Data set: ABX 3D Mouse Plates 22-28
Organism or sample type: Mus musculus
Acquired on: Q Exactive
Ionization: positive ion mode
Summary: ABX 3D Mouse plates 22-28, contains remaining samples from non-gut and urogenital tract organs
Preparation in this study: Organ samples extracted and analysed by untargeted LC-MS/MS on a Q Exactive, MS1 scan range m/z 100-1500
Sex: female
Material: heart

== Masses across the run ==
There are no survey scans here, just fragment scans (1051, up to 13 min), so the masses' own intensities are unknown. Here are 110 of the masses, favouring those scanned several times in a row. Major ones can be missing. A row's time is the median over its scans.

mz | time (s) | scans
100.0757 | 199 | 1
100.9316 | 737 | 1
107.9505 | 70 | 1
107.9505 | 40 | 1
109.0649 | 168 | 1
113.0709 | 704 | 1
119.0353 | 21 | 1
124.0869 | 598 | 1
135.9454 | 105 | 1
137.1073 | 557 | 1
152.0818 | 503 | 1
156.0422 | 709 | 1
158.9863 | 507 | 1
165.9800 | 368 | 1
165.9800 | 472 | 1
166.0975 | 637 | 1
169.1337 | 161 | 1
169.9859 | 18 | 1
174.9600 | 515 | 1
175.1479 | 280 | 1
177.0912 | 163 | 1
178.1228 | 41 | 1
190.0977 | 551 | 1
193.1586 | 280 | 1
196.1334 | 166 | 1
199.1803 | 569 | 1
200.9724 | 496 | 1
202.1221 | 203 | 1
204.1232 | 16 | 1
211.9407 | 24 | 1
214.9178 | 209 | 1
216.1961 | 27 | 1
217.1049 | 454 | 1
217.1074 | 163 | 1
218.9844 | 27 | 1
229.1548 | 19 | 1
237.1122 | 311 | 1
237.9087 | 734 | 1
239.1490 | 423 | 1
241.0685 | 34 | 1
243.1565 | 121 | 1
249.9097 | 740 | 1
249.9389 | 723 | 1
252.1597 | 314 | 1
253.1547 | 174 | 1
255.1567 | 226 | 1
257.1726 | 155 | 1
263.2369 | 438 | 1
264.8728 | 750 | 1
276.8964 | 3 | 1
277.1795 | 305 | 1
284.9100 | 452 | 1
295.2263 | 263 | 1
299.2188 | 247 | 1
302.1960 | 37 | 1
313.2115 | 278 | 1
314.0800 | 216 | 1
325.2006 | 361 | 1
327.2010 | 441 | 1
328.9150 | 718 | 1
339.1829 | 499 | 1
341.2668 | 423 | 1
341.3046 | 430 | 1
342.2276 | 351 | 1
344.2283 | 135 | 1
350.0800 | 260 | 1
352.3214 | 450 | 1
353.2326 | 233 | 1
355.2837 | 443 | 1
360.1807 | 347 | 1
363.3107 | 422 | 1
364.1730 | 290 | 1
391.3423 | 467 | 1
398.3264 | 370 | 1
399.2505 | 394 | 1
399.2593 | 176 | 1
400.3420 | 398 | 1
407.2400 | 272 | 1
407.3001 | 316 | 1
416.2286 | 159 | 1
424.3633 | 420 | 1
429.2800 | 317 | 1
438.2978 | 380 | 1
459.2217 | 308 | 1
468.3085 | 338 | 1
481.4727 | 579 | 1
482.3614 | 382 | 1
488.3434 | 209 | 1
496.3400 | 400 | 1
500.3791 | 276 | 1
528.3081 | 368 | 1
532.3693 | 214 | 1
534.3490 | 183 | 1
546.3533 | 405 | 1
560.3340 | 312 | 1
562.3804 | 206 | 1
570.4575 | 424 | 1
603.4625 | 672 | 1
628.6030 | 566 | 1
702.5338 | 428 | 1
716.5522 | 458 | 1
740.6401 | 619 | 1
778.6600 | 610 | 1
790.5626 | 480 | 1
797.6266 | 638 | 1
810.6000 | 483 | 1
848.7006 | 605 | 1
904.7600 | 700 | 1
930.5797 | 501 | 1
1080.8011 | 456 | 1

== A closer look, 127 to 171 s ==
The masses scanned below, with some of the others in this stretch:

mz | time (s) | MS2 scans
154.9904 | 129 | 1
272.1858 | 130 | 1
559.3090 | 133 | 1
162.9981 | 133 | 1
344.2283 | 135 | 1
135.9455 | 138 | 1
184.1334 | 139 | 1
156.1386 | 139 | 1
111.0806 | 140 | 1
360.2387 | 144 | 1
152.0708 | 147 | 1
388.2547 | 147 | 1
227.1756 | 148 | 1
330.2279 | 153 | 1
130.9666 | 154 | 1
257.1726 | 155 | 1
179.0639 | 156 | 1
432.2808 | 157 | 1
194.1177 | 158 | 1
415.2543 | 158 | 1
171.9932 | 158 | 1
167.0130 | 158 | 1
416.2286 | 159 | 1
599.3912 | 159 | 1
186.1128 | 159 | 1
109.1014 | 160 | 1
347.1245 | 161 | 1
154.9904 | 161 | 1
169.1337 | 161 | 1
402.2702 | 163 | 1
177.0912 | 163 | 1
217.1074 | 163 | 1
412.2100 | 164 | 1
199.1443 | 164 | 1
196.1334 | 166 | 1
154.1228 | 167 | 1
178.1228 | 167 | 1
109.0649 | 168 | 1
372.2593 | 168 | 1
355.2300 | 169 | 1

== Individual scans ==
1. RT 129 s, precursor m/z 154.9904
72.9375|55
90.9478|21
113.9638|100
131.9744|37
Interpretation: Likely inorganic or metal-containing ion.

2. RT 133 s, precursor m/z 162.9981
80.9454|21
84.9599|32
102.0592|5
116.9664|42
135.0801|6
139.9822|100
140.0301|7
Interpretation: Likely inorganic or metal-containing ion.

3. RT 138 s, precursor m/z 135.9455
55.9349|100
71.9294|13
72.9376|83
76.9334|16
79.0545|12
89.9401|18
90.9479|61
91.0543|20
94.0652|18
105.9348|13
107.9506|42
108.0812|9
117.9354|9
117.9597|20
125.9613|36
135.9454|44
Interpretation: Likely inorganic or metal-containing ion.

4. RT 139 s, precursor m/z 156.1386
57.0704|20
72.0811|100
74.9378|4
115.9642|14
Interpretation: Ion C9H18NO+, likely [M+H]+ of C9H17NO; structure open.
Fragment ions:
- m/z 57.0704 C4H9+
- m/z 72.0811 C4H10N+

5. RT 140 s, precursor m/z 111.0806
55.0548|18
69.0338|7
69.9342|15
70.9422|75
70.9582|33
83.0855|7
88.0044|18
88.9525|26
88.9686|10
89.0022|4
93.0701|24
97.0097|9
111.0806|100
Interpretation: Best ion formula, uncertain: C7H11O+. Much of the strong signal is not assigned to this ion.

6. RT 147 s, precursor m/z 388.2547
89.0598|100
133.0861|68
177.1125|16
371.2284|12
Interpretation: [M+NH4]+ of C16H34O9, probably Octaethylene glycol, OCCOCCOCCOCCOCCOCCOCCOCCO. Class: Organooxygen compounds.
Possible structures for C16H34O9 [M+NH4]+ (probability):
- 0.90 Octaethylene glycol, OCCOCCOCCOCCOCCOCCOCCOCCO
- 0.10 other
Fragment ions:
- m/z 89.0598 C4H9O2+ (*CCOCCO)
- m/z 133.0861 C6H13O3+ (*CCOCCOCCO)
- m/z 177.1125 C8H17O4+ (*CCOCCOCCOCCO)
- m/z 371.2284 C16H35O9+

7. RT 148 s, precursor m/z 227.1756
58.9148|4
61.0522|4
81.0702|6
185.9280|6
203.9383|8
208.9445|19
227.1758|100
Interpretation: Best ion formula, uncertain: C12H23N2O2+. Another ion of the same compound would help confirm this.

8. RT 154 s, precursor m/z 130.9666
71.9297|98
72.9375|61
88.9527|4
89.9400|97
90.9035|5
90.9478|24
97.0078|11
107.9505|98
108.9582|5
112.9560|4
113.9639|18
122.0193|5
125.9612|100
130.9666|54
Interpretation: Likely inorganic or metal-containing ion.

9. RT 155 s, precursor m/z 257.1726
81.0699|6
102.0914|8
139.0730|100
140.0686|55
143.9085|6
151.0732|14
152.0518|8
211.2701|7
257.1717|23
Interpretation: No annotation.

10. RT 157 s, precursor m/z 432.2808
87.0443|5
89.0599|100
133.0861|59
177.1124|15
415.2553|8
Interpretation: [M+NH4]+ of C18H38O10, probably Nonaethylene glycol, OCCOCCOCCOCCOCCOCCOCCOCCOCCO.
Possible structures for C18H38O10 [M+NH4]+ (probability):
- 0.88 Nonaethylene glycol, OCCOCCOCCOCCOCCOCCOCCOCCOCCO
- 0.12 other
Fragment ions:
- m/z 87.0443 C4H7O2+
- m/z 89.0599 C4H9O2+ (*CCOCCO)
- m/z 133.0861 C6H13O3+ (*CCOCCOCCO)
- m/z 177.1124 C8H17O4+ (*CCOCCOCCOCCO)
- m/z 415.2553 C18H39O10+

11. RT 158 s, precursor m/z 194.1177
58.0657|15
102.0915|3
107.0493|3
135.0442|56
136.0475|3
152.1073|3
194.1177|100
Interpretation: [M]+ of C11H16NO2; best candidate, uncertain: (4-carboxyphenyl)methyl-trimethylazanium, C[N+](C)(C)Cc1ccc(C(=O)O)cc1.
Possible structures for C11H16NO2 [M]+ (probability):
- 0.57 (4-carboxyphenyl)methyl-trimethylazanium, C[N+](C)(C)Cc1ccc(C(=O)O)cc1
- 0.06 (3-carboxyphenyl)methyl-trimethylazanium, C[N+](C)(C)Cc1cccc(C(=O)O)c1
- 0.37 other
Fragment ions:
- m/z 58.0657 C3H8N+
- m/z 102.0915 C5H12NO+
- m/z 107.0493 C7H7O+
- m/z 135.0442 C8H7O2+
- m/z 152.1073 C9H14NO+
- m/z 194.1177 precursor

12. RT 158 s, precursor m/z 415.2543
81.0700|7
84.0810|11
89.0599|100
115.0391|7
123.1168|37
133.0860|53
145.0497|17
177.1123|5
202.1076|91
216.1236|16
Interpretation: Appears at about the same time as scan 10, and the two masses fit one molecule, C18H38O10, as [M+NH4]+ there and [M+H]+ here. Without that clue: By mass alone: 133.0860 C6H13O3+, 123.1168 C9H15+, 115.0391 C5H7O3+, 89.0599 C4H9O2+, 84.0810 C5H10N+, 81.0700 C6H9+. Candidate ion formulas, none certain: C19H35N4O6+ 0.10.

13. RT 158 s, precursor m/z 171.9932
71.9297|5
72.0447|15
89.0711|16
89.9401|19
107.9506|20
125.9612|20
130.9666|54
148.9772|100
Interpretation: Likely inorganic or metal-containing ion.

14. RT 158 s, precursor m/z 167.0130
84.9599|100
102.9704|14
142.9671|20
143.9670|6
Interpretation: Likely inorganic or metal-containing ion.

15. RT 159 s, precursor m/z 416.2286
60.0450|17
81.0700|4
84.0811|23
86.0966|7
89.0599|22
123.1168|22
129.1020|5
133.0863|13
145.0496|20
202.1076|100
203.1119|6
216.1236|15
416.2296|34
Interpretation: Ion C20H34NO8+, likely [M+H]+ of C20H33NO8; structure open. This scan alone may not settle the call.
Fragment ions:
- m/z 60.0450 C2H6NO+
- m/z 81.0700 C6H9+
- m/z 84.0811 C5H10N+
- m/z 86.0966 C5H12N+
- m/z 89.0599 C4H9O2+
- m/z 123.1168 C9H15+
- m/z 133.0863 C6H13O3+
- m/z 145.0496 C6H9O4+
- m/z 202.1076 C9H16NO4+
- m/z 216.1236 C10H18NO4+
- m/z 416.2296 precursor

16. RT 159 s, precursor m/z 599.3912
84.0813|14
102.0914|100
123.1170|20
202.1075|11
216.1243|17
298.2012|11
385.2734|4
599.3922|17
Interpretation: By mass alone: 123.1170 C9H15+, 102.0914 C5H12NO+, 84.0813 C5H10N+.

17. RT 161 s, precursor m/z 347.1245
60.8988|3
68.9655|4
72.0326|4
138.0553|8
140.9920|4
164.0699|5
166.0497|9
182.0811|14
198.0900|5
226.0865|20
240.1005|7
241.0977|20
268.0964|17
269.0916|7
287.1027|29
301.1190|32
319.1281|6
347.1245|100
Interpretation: Ion C17H19N2O6+, likely [M+H]+ of C17H18N2O6; structure open.
Fragment ions:
- m/z 138.0553 C7H8NO2+
- m/z 164.0699 C9H10NO2+
- m/z 166.0497 C8H8NO3+
- m/z 182.0811 C9H12NO3+
- m/z 226.0865 C14H12NO2+
- m/z 240.1005 C12H16O5+•
- m/z 241.0977 C14H13N2O2+
- m/z 268.0964 C16H14NO3+
- m/z 269.0916 C15H13N2O3+
- m/z 287.1027 C15H15N2O4+
- m/z 301.1190 C16H17N2O4+
- m/z 319.1281 C16H19N2O5+
- m/z 347.1245 precursor

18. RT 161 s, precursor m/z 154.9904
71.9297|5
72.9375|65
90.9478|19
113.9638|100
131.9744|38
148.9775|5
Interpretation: Likely inorganic or metal-containing ion.

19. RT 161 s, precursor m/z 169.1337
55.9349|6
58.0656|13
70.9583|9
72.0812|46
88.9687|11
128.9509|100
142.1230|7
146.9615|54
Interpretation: Best ion formula, uncertain: C9H17N2O+. Another ion of the same compound would help confirm this. Much of the strong signal is not assigned to this ion.

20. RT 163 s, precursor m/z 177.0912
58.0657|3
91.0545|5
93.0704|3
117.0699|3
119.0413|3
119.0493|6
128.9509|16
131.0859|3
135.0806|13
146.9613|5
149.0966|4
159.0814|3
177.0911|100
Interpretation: Ion formula C11H13O2+; adduct and structure open.
Possible structures for C11H12O2 [M+H]+ (probability):
- 0.16 Allyl phenylacetate, C=CCOC(=O)Cc1ccccc1
- 0.05 4-(3-oxobutyl)benzaldehyde, CC(=O)CCc1ccc(C=O)cc1
- 0.79 other
Fragment ions:
- m/z 91.0545 C7H7+
- m/z 93.0704 C7H9+
- m/z 117.0699 C9H9+
- m/z 119.0493 C8H7O+
- m/z 131.0859 C10H11+
- m/z 135.0806 C9H11O+
- m/z 149.0966 C10H13O+
- m/z 159.0814 C11H11O+
- m/z 177.0911 precursor

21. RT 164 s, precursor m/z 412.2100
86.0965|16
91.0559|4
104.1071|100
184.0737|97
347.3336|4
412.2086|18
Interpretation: Tentatively the lipid LPC 9:1;O (C17H34NO8P, [M+H]+).
Fragment ions:
- m/z 86.0965 C5H12N+
- m/z 104.1071 C5H14NO+
- m/z 184.0737 C5H15NO4P+
- m/z 412.2086 precursor

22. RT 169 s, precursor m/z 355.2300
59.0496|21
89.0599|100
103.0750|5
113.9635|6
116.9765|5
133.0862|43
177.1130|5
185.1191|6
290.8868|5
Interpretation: By mass alone: 133.0862 C6H13O3+, 89.0599 C4H9O2+, 59.0496 C3H7O+.

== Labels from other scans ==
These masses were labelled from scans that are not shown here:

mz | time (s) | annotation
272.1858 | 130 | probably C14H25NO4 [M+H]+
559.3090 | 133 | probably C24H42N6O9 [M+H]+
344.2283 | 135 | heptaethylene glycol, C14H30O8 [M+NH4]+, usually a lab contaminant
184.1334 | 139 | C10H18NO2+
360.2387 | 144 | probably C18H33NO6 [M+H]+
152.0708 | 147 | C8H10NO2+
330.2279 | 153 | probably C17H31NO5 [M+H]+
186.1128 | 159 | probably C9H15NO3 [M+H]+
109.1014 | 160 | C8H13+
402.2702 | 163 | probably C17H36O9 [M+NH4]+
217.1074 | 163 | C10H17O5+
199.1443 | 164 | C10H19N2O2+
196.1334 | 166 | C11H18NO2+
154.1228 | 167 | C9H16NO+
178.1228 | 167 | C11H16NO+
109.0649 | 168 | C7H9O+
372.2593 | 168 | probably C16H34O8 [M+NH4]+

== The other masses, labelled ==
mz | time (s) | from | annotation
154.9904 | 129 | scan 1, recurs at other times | probably an inorganic or metal-containing ion (perhaps background, or a peak's tail)
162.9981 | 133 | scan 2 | probably an inorganic or metal-containing ion
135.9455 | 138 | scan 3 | probably an inorganic or metal-containing ion
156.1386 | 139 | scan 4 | probably C9H17NO [M+H]+
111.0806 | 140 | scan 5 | tentatively C7H11O+ (the spectrum may be mixed)
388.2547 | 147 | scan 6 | likely Octaethylene glycol, C16H34O9 [M+NH4]+, usually a lab contaminant
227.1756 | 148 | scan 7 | tentatively C12H23N2O2+
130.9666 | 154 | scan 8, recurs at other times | probably an inorganic or metal-containing ion (perhaps background, or a peak's tail)
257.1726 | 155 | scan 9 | not assigned
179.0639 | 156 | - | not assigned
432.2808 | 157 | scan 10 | likely Nonaethylene glycol, C18H38O10 [M+NH4]+, usually a lab contaminant
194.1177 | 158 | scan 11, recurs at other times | tentatively (4-carboxyphenyl)methyl-trimethylazanium, C11H16NO2 [M]+, usually a lab contaminant (perhaps background, or a peak's tail)
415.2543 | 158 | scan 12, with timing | probably [M+H]+ of the molecule that gives 432.2808 (likely Nonaethylene glycol), usually a lab contaminant
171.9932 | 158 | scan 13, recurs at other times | probably an inorganic or metal-containing ion (perhaps background, or a peak's tail)
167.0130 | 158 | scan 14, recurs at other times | probably an inorganic or metal-containing ion (perhaps background, or a peak's tail)
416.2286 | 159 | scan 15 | probably C20H33NO8 [M+H]+
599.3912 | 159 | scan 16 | not assigned
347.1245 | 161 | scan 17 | probably C17H18N2O6 [M+H]+
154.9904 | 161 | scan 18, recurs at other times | probably an inorganic or metal-containing ion (perhaps background, or a peak's tail)
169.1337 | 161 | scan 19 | tentatively C9H17N2O+ (the spectrum may be mixed)
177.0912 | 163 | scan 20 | C11H13O2+
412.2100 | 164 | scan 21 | tentatively LPC 9:1;O, C17H34NO8P [M+H]+
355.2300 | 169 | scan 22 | not assigned

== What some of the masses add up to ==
- At 157 s, 2 masses probably come from one molecule, likely Nonaethylene glycol (C18H38O10), usually a lab contaminant: 432.2808 [M+NH4]+ and 415.2543 [M+H]+.